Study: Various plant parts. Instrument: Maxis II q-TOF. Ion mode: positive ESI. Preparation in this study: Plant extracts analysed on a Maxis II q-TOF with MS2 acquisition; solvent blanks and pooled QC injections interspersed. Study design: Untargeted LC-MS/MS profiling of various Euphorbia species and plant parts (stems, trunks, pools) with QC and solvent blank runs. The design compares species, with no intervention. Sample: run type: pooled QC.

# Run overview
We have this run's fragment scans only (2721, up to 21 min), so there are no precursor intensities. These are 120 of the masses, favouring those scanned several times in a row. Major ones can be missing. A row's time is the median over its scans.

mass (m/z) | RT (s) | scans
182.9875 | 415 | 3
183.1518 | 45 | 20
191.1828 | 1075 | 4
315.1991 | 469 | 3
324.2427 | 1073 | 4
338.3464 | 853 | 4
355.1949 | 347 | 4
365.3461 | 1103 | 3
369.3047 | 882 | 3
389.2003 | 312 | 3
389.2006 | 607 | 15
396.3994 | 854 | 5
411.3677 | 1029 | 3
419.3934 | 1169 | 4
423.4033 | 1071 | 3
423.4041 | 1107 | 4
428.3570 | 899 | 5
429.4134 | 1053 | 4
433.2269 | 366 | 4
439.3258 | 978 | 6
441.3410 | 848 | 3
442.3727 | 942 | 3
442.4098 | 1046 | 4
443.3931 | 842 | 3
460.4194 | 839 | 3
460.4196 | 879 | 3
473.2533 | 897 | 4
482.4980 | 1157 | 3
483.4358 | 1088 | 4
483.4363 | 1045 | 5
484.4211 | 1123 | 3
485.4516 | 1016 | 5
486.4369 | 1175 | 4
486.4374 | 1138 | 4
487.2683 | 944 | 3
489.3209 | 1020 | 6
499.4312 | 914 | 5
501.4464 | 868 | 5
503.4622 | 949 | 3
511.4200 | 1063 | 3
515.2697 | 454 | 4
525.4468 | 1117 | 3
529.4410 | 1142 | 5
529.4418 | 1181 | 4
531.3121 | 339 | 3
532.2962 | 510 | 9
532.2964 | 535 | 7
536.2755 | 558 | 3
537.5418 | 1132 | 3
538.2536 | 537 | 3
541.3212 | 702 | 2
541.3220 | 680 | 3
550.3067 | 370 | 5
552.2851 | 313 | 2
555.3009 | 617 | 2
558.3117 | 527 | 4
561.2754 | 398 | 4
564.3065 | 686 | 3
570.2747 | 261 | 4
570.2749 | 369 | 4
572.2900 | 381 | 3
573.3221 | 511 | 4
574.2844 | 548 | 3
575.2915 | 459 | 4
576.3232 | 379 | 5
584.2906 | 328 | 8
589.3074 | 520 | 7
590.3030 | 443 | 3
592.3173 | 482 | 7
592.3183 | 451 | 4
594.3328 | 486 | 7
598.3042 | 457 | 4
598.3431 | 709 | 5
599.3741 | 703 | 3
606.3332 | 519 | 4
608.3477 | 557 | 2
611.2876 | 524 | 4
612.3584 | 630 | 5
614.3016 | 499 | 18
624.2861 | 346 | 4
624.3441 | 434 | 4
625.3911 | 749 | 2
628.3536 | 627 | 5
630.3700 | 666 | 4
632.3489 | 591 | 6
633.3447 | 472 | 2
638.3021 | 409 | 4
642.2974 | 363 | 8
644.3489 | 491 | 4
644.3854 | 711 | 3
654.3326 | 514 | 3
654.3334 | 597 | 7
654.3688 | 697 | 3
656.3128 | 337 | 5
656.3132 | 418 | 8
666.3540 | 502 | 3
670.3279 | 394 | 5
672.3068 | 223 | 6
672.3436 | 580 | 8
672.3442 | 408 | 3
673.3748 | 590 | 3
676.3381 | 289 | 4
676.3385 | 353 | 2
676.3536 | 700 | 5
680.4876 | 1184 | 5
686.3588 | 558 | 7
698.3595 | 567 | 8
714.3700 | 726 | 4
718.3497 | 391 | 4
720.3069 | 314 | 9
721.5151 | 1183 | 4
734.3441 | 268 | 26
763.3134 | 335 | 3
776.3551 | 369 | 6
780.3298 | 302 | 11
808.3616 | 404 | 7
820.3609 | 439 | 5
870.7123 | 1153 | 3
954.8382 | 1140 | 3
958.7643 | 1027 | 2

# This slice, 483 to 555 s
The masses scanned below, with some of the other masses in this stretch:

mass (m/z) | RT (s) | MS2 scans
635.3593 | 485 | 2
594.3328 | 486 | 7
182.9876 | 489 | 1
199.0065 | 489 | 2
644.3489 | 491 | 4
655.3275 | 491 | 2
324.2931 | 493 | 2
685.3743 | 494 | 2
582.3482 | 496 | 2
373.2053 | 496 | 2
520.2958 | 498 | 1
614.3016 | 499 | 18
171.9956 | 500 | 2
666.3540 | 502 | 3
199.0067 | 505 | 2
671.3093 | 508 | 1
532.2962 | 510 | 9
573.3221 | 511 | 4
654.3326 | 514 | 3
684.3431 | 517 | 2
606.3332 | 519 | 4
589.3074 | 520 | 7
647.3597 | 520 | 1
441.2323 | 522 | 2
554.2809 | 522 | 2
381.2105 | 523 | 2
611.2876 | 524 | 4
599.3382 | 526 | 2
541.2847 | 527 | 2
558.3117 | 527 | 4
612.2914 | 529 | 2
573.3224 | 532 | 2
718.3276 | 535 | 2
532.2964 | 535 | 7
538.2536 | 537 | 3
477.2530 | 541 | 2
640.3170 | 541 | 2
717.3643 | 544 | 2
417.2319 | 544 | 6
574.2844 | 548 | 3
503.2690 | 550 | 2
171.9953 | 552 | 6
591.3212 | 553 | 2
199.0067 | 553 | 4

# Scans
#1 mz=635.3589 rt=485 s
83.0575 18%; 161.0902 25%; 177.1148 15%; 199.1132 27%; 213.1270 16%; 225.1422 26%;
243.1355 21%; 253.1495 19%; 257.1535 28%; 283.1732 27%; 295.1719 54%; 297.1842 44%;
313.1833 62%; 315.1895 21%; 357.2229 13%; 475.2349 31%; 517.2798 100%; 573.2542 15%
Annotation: Low-mass fragments fit 161.0902 C6H13N2O3+. Formula: undetermined. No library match.

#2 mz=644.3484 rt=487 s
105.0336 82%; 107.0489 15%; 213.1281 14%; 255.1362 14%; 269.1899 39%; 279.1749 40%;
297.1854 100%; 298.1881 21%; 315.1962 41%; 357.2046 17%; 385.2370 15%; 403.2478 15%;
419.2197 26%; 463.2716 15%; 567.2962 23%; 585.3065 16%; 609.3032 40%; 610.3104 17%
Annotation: C35H50NO10+; most likely C35H46O10 as [M+NH4]+. No structure assigned. Confidence 0.90.
Assigned peaks:
  105.0336: C7H5O+
  107.0489: C7H7O+
  213.1281: C15H17O+
  255.1362: C17H19O2+
  269.1899: C19H25O+
  279.1749: C20H23O+
  297.1854: C20H25O2+
  315.1962: C20H27O3+
  357.2046: C22H29O4+
  385.2370: C24H33O4+
  403.2478: C24H35O5+
  419.2197: C27H31O4+
  463.2716: C26H39O7+
  567.2962: C33H43O8+ (C2H7NO2 lost)
  585.3065: C33H45O9+ (C2H5NO lost)
  609.3032: C35H45O9+ (H2O + NH3 lost)

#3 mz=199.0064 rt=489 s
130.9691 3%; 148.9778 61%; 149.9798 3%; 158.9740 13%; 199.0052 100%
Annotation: Likely inorganic or metal-containing ion. Confidence 0.80.

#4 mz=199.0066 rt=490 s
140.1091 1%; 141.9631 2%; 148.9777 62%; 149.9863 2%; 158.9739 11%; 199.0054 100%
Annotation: Likely inorganic or metal-containing ion. Confidence 0.80.

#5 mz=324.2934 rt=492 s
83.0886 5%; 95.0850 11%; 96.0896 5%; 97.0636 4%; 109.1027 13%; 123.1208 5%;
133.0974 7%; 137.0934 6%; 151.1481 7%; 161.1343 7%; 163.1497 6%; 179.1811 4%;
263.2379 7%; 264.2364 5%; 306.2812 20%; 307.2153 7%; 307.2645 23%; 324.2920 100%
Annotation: The ion is C20H38NO2+. A better scan would help confirm this. Confidence 0.93.
Assigned peaks:
  95.0850: C7H11+
  97.0636: C6H9O+
  109.1027: C8H13+
  151.1481: C11H19+
  163.1497: C12H19+
  179.1811: C13H23+
  263.2379: C18H31O+ (C2H7NO lost)
  306.2812: C20H36NO+ (H2O lost)
  307.2645: C20H35O2+ (NH3 lost)
  324.2920: precursor

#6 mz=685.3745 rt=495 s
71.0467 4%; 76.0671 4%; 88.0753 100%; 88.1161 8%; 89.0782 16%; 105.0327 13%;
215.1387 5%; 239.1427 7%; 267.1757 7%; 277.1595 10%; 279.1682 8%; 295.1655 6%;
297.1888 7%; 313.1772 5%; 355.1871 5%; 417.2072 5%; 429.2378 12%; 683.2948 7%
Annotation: Tentative composition C37H53N2O10+. Another ion of the same compound would help confirm this. Confidence 0.69.
Assigned peaks:
  88.0753: C4H10NO+
  105.0327: C7H5O+
  215.1387: C10H19N2O3+
  239.1427: C17H19O+
  267.1757: C19H23O+
  277.1595: C20H21O+
  279.1682: C15H23N2O3+
  297.1888: C13H29O7+

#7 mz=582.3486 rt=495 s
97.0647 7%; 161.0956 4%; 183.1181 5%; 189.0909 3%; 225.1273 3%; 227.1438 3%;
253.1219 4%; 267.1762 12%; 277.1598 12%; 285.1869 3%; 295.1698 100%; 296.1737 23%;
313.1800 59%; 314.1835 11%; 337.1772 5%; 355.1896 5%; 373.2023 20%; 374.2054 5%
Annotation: C34H48NO7+; most likely C34H44O7 as [M+NH4]+. No structure assigned. A better scan would help confirm this. Confidence 0.87.
Assigned peaks:
  97.0647: C6H9O+
  161.0956: C11H13O+
  183.1181: C14H15+
  253.1219: C17H17O2+
  267.1762: C19H23O+
  277.1598: C20H21O+
  295.1698: C20H23O2+
  313.1800: C20H25O3+
  337.1772: C22H25O3+
  355.1896: C22H27O4+
  373.2023: C22H29O5+

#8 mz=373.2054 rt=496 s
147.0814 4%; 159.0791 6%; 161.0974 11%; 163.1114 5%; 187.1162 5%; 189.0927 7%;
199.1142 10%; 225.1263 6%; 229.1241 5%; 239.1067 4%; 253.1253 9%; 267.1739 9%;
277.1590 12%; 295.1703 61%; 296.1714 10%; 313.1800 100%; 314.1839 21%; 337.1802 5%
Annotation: C22H29O5+; most likely C22H28O5 as [M+H]+. No structure assigned. A better scan would help confirm this. Confidence 0.72.
Assigned peaks:
  147.0814: C10H11O+
  159.0791: C11H11O+
  161.0974: C11H13O+
  163.1114: C11H15O+
  189.0927: C12H13O2+
  225.1263: C16H17O+
  229.1241: C15H17O2+
  239.1067: C16H15O2+
  267.1739: C19H23O+
  277.1590: C20H21O+
  295.1703: C20H23O2+ (C2H6O3 lost)
  313.1800: C20H25O3+ (C2H4O2 lost)
  337.1802: C22H25O3+ (2 H2O lost)

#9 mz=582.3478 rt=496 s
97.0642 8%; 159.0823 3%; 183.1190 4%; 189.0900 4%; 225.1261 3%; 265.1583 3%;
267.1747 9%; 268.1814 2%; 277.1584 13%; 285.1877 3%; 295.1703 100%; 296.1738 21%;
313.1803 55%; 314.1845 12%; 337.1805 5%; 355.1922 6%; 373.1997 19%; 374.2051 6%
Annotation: C34H48NO7+; most likely C34H44O7 as [M+NH4]+. No structure assigned. A better scan would help confirm this. Confidence 0.83.
Assigned peaks:
  97.0642: C6H9O+
  267.1747: C19H23O+
  277.1584: C20H21O+
  295.1703: C20H23O2+
  313.1803: C20H25O3+
  337.1805: C22H25O3+
  355.1922: C22H27O4+
  373.1997: C22H29O5+

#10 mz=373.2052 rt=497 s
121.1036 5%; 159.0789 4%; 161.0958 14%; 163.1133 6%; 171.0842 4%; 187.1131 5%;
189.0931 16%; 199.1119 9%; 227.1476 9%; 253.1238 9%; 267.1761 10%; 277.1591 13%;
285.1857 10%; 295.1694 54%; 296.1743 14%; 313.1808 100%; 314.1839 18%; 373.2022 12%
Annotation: C22H29O5+; most likely C22H28O5 as [M+H]+. No structure assigned. A better scan would help confirm this. Confidence 0.72.
Assigned peaks:
  159.0789: C11H11O+
  161.0958: C11H13O+
  163.1133: C11H15O+
  187.1131: C13H15O+
  199.1119: C14H15O+
  253.1238: C17H17O2+
  267.1761: C19H23O+
  277.1591: C20H21O+
  285.1857: C19H25O2+ (C3H4O3 lost)
  295.1694: C20H23O2+ (C2H6O3 lost)
  313.1808: C20H25O3+ (C2H4O2 lost)
  373.2022: precursor

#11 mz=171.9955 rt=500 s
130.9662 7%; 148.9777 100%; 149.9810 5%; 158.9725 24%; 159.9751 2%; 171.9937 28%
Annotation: Likely inorganic or metal-containing ion. Confidence 0.80.

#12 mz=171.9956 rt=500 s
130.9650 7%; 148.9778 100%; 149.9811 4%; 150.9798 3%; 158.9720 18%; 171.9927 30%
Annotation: Likely inorganic or metal-containing ion. Confidence 0.80.

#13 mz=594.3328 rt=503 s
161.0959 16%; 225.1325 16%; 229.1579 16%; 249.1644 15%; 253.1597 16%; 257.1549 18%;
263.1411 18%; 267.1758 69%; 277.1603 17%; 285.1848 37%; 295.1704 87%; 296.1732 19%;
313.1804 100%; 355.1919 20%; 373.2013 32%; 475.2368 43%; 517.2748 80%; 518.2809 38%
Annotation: Ranked ion formulas (unconfirmed): C28H52NO10S+ 0.12. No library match.

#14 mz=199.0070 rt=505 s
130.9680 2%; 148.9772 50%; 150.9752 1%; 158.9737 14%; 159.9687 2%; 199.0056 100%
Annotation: Likely inorganic or metal-containing ion. Confidence 0.80.

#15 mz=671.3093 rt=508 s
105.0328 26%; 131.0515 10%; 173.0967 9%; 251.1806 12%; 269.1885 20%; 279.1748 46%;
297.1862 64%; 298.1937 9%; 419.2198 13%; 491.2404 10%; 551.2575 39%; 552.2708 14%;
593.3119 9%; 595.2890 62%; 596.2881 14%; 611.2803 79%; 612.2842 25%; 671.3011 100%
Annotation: Tentative composition C36H47O12+. Confidence 0.56.
Assigned peaks:
  105.0328: C7H5O+
  173.0967: C12H13O+
  251.1806: C19H23+
  269.1885: C19H25O+
  279.1748: C20H23O+
  297.1862: C20H25O2+
  419.2198: C27H31O4+
  491.2404: C30H35O6+
  551.2575: C32H39O8+
  593.3119: C35H45O8+ (CH2O4 lost)
  595.2890: C34H43O9+ (C2H4O3 lost)
  611.2803: C34H43O10+ (C2H4O2 lost)
  671.3011: precursor

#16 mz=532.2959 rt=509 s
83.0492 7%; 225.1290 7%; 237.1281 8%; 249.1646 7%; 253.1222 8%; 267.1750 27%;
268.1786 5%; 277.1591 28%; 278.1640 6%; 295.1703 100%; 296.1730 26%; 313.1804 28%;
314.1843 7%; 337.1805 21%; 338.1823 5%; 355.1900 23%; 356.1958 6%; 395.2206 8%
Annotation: C29H42NO8+; most likely C29H38O8 as [M+NH4]+. No structure assigned. Confidence 0.87. Likely class: Prenol lipids. A better scan would help confirm this.
Assigned peaks:
  83.0492: C5H7O+
  225.1290: C16H17O+
  237.1281: C17H17O+
  249.1646: C19H21+
  253.1222: C17H17O2+
  267.1750: C19H23O+
  277.1591: C20H21O+
  295.1703: C20H23O2+
  313.1804: C20H25O3+
  337.1805: C22H25O3+
  355.1900: C22H27O4+
  395.2206: C25H31O4+

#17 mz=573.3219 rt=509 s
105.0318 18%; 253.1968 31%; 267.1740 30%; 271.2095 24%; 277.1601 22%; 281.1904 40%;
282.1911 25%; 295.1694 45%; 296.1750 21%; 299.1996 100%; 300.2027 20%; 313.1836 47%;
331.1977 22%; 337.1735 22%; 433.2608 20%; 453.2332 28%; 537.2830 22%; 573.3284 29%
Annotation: Tentative composition C31H45N2O8+. Another ion of the same compound would help confirm this. Confidence 0.62.
Assigned peaks:
  105.0318: C7H5O+
  253.1968: C19H25+
  267.1740: C19H23O+
  277.1601: C20H21O+
  281.1904: C20H25O+
  282.1911: C12H28NO6+
  295.1694: C20H23O2+
  299.1996: C20H27O2+
  313.1836: C13H29O8+
  337.1735: C17H25N2O5+
  453.2332: C26H33N2O5+

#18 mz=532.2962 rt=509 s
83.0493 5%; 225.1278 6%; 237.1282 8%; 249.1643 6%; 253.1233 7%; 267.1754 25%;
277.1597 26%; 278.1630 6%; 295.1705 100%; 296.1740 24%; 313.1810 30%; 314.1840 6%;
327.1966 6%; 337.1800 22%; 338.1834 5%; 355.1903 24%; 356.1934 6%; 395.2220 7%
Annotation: C29H42NO8+; most likely C29H38O8 as [M+NH4]+. No structure assigned. Confidence 0.87. Likely class: Prenol lipids. A better scan would help confirm this.
Assigned peaks:
  83.0493: C5H7O+
  225.1278: C16H17O+
  237.1282: C17H17O+
  249.1643: C19H21+
  253.1233: C17H17O2+
  267.1754: C19H23O+
  277.1597: C20H21O+
  295.1705: C20H23O2+
  313.1810: C20H25O3+
  327.1966: C21H27O3+
  337.1800: C22H25O3+
  355.1903: C22H27O4+
  395.2220: C25H31O4+

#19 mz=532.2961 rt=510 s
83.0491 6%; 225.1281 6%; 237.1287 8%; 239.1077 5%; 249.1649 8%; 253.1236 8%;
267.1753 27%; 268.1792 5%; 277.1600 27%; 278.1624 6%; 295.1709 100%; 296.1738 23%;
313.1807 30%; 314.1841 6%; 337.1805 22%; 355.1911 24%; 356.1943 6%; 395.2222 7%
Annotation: C29H42NO8+; most likely C29H38O8 as [M+NH4]+. No structure assigned. Confidence 0.87. Likely class: Prenol lipids. A better scan would help confirm this.
Assigned peaks:
  83.0491: C5H7O+
  225.1281: C16H17O+
  237.1287: C17H17O+
  239.1077: C16H15O2+
  249.1649: C19H21+
  253.1236: C17H17O2+
  267.1753: C19H23O+
  277.1600: C20H21O+
  295.1709: C20H23O2+
  313.1807: C20H25O3+
  337.1805: C22H25O3+
  355.1911: C22H27O4+
  395.2222: C25H31O4+

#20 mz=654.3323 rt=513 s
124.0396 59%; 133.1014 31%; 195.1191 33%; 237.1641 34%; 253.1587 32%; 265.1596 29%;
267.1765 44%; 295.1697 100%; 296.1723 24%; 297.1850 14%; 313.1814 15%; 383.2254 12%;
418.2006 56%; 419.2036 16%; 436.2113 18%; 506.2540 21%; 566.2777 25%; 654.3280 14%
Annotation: C37H49O10+; most likely C37H48O10 as [M+H]+. No structure assigned. What was isolated is the M+1 isotope of that ion. Confidence 0.82.

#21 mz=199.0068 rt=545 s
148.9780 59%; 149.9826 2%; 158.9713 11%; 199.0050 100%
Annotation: Likely inorganic or metal-containing ion. Confidence 0.80.

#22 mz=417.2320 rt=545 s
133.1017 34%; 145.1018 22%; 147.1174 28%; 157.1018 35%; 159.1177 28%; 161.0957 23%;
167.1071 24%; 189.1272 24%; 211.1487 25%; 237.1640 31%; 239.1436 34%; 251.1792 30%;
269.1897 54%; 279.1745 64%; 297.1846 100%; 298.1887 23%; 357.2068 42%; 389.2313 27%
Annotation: The ion is C24H33O6+. A better scan would help confirm this. Confidence 0.97.
Assigned peaks:
  133.1017: C10H13+
  145.1018: C11H13+
  147.1174: C11H15+
  157.1018: C12H13+
  159.1177: C12H15+
  161.0957: C11H13O+
  167.1071: C10H15O2+
  189.1272: C13H17O+
  211.1487: C16H19+
  237.1640: C18H21+
  239.1436: C17H19O+
  251.1792: C19H23+
  269.1897: C19H25O+
  279.1745: C20H23O+
  297.1846: C20H25O2+
  357.2068: C22H29O4+ (C2H4O2 lost)
  389.2313: C23H33O5+ (CO lost)

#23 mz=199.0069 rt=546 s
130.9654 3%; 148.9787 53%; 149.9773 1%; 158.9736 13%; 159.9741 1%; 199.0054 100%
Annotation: Likely inorganic or metal-containing ion. Confidence 0.80.

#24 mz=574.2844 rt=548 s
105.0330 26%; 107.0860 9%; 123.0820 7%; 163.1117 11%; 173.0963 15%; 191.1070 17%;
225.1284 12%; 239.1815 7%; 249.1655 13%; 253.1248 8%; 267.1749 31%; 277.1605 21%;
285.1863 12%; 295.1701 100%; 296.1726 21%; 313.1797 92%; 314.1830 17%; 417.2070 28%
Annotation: Tentatively Ingenol 3,20-dibenzoate, CC1=CC23C(=O)C(C=C(COC(=O)c4ccccc4)C(O)C2(O)C1OC(=O)c1ccccc1)C1C(CC3C)C1(C)C or a related isomer (C34H36O7, [M+NH4]+). Confidence 0.50. Likely class: Prenol lipids.
Candidates for C34H36O7 [M+NH4]+, with the chance of each:
  Ingenol 3,20-dibenzoate, CC1=CC23C(=O)C(C=C(COC(=O)c4ccccc4)C(O)C2(O)C1OC(=O)c1ccccc1)C1C(CC3C)C1(C)C (0.11)
  none of these (0.89)
Assigned peaks:
  105.0330: C7H5O+
  107.0860: C8H11+
  123.0820: C8H11O+
  163.1117: C11H15O+
  173.0963: C12H13O+
  191.1070: C12H15O2+
  225.1284: C16H17O+
  239.1815: C18H23+
  249.1655: C19H21+
  267.1749: C19H23O+
  277.1605: C20H21O+
  285.1863: C19H25O2+
  295.1701: C20H23O2+
  313.1797: C20H25O3+
  417.2070: C27H29O4+

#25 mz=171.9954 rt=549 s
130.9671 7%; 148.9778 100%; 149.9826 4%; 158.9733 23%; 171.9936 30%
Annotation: Likely inorganic or metal-containing ion. Confidence 0.80.

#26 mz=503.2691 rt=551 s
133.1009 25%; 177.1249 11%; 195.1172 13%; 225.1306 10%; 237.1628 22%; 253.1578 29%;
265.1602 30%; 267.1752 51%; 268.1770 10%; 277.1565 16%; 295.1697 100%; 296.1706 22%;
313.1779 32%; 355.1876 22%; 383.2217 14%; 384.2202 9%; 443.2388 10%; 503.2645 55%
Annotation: Tentative composition C28H39O8+. A better scan would help confirm this. Confidence 0.75.
Assigned peaks:
  133.1009: C10H13+
  177.1249: C12H17O+
  195.1172: C15H15+
  225.1306: C9H21O6+
  237.1628: C18H21+
  253.1578: C18H21O+
  265.1602: C19H21O+
  267.1752: C19H23O+
  277.1565: C20H21O+
  295.1697: C20H23O2+
  313.1779: C20H25O3+
  355.1876: C22H27O4+
  383.2217: C24H31O4+
  443.2388: C26H35O6+ (C2H4O2 lost)
  503.2645: precursor

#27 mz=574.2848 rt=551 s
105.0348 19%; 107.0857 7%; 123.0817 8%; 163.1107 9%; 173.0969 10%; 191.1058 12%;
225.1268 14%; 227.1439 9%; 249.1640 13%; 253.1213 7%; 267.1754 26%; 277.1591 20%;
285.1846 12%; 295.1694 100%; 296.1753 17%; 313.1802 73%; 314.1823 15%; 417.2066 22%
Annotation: Tentatively Ingenol 3,20-dibenzoate, CC1=CC23C(=O)C(C=C(COC(=O)c4ccccc4)C(O)C2(O)C1OC(=O)c1ccccc1)C1C(CC3C)C1(C)C or a related isomer (C34H36O7, [M+NH4]+). Confidence 0.50. Likely class: Prenol lipids.
Candidates for C34H36O7 [M+NH4]+, with the chance of each:
  Ingenol 3,20-dibenzoate, CC1=CC23C(=O)C(C=C(COC(=O)c4ccccc4)C(O)C2(O)C1OC(=O)c1ccccc1)C1C(CC3C)C1(C)C (0.11)
  none of these (0.89)
Assigned peaks:
  105.0348: C7H5O+
  107.0857: C8H11+
  123.0817: C8H11O+
  163.1107: C11H15O+
  173.0969: C12H13O+
  191.1058: C12H15O2+
  225.1268: C16H17O+
  227.1439: C16H19O+
  249.1640: C19H21+
  253.1213: C17H17O2+
  267.1754: C19H23O+
  277.1591: C20H21O+
  285.1846: C19H25O2+
  295.1694: C20H23O2+
  313.1802: C20H25O3+
  417.2066: C27H29O4+

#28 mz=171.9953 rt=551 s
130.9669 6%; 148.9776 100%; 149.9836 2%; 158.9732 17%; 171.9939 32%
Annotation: Likely inorganic or metal-containing ion. Confidence 0.80.

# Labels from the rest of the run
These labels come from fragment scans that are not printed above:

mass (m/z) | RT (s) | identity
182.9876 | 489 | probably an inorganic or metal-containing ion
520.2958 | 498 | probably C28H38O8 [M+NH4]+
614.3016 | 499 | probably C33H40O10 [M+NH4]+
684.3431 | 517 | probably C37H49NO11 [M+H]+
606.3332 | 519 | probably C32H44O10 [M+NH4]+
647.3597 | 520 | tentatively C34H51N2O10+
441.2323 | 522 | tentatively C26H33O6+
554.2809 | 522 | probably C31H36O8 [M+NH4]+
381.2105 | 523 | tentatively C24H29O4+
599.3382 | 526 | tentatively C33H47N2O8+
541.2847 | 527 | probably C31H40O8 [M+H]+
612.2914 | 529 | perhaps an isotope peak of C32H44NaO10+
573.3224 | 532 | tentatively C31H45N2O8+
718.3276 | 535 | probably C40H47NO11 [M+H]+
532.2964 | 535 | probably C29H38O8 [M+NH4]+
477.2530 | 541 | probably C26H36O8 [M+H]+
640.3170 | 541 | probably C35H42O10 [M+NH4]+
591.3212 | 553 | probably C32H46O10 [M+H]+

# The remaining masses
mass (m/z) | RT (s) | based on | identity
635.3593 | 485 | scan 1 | unknown
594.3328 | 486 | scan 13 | unknown
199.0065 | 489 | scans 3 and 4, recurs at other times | probably an inorganic or metal-containing ion (perhaps background, or a peak's tail)
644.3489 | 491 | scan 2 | probably C35H46O10 [M+NH4]+
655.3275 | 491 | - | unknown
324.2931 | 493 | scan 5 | probably C20H38NO2+
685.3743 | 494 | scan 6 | tentatively C37H53N2O10+
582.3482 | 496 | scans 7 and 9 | probably C34H44O7 [M+NH4]+
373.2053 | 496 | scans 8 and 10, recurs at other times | probably C22H28O5 [M+H]+ (perhaps background, or a peak's tail)
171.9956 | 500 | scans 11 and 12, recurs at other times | probably an inorganic or metal-containing ion (perhaps background, or a peak's tail)
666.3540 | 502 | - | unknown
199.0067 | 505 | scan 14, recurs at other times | probably an inorganic or metal-containing ion (perhaps background, or a peak's tail)
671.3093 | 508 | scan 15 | tentatively C36H47O12+
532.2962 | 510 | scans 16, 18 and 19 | probably C29H38O8 [M+NH4]+
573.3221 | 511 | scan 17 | tentatively C31H45N2O8+
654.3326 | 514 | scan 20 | perhaps an isotope peak of C37H49O10+
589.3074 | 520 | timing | probably [M+H]+ of the molecule that gives 606.3332 (C32H44O10)
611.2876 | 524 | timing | probably [M+Na]+ of the molecule that gives 606.3332 (C32H44O10)
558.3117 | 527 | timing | probably [M+NH4]+ of the molecule that gives 541.2847 (C31H40O8)
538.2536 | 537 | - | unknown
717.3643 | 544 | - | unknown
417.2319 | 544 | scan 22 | probably C24H33O6+
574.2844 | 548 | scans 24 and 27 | tentatively Ingenol 3,20-dibenzoate or an isomer, C34H36O7 [M+NH4]+
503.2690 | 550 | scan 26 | tentatively C28H39O8+
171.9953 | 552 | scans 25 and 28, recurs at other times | probably an inorganic or metal-containing ion (perhaps background, or a peak's tail)
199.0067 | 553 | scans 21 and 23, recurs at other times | probably an inorganic or metal-containing ion (perhaps background, or a peak's tail)

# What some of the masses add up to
- At 519 s, 3 masses probably come from one molecule, C32H44O10: 606.3332 [M+NH4]+, 589.3074 [M+H]+ and 611.2876 [M+Na]+.
- At 527 s, 2 masses probably come from one molecule, C31H40O8: 541.2847 [M+H]+ and 558.3117 [M+NH4]+.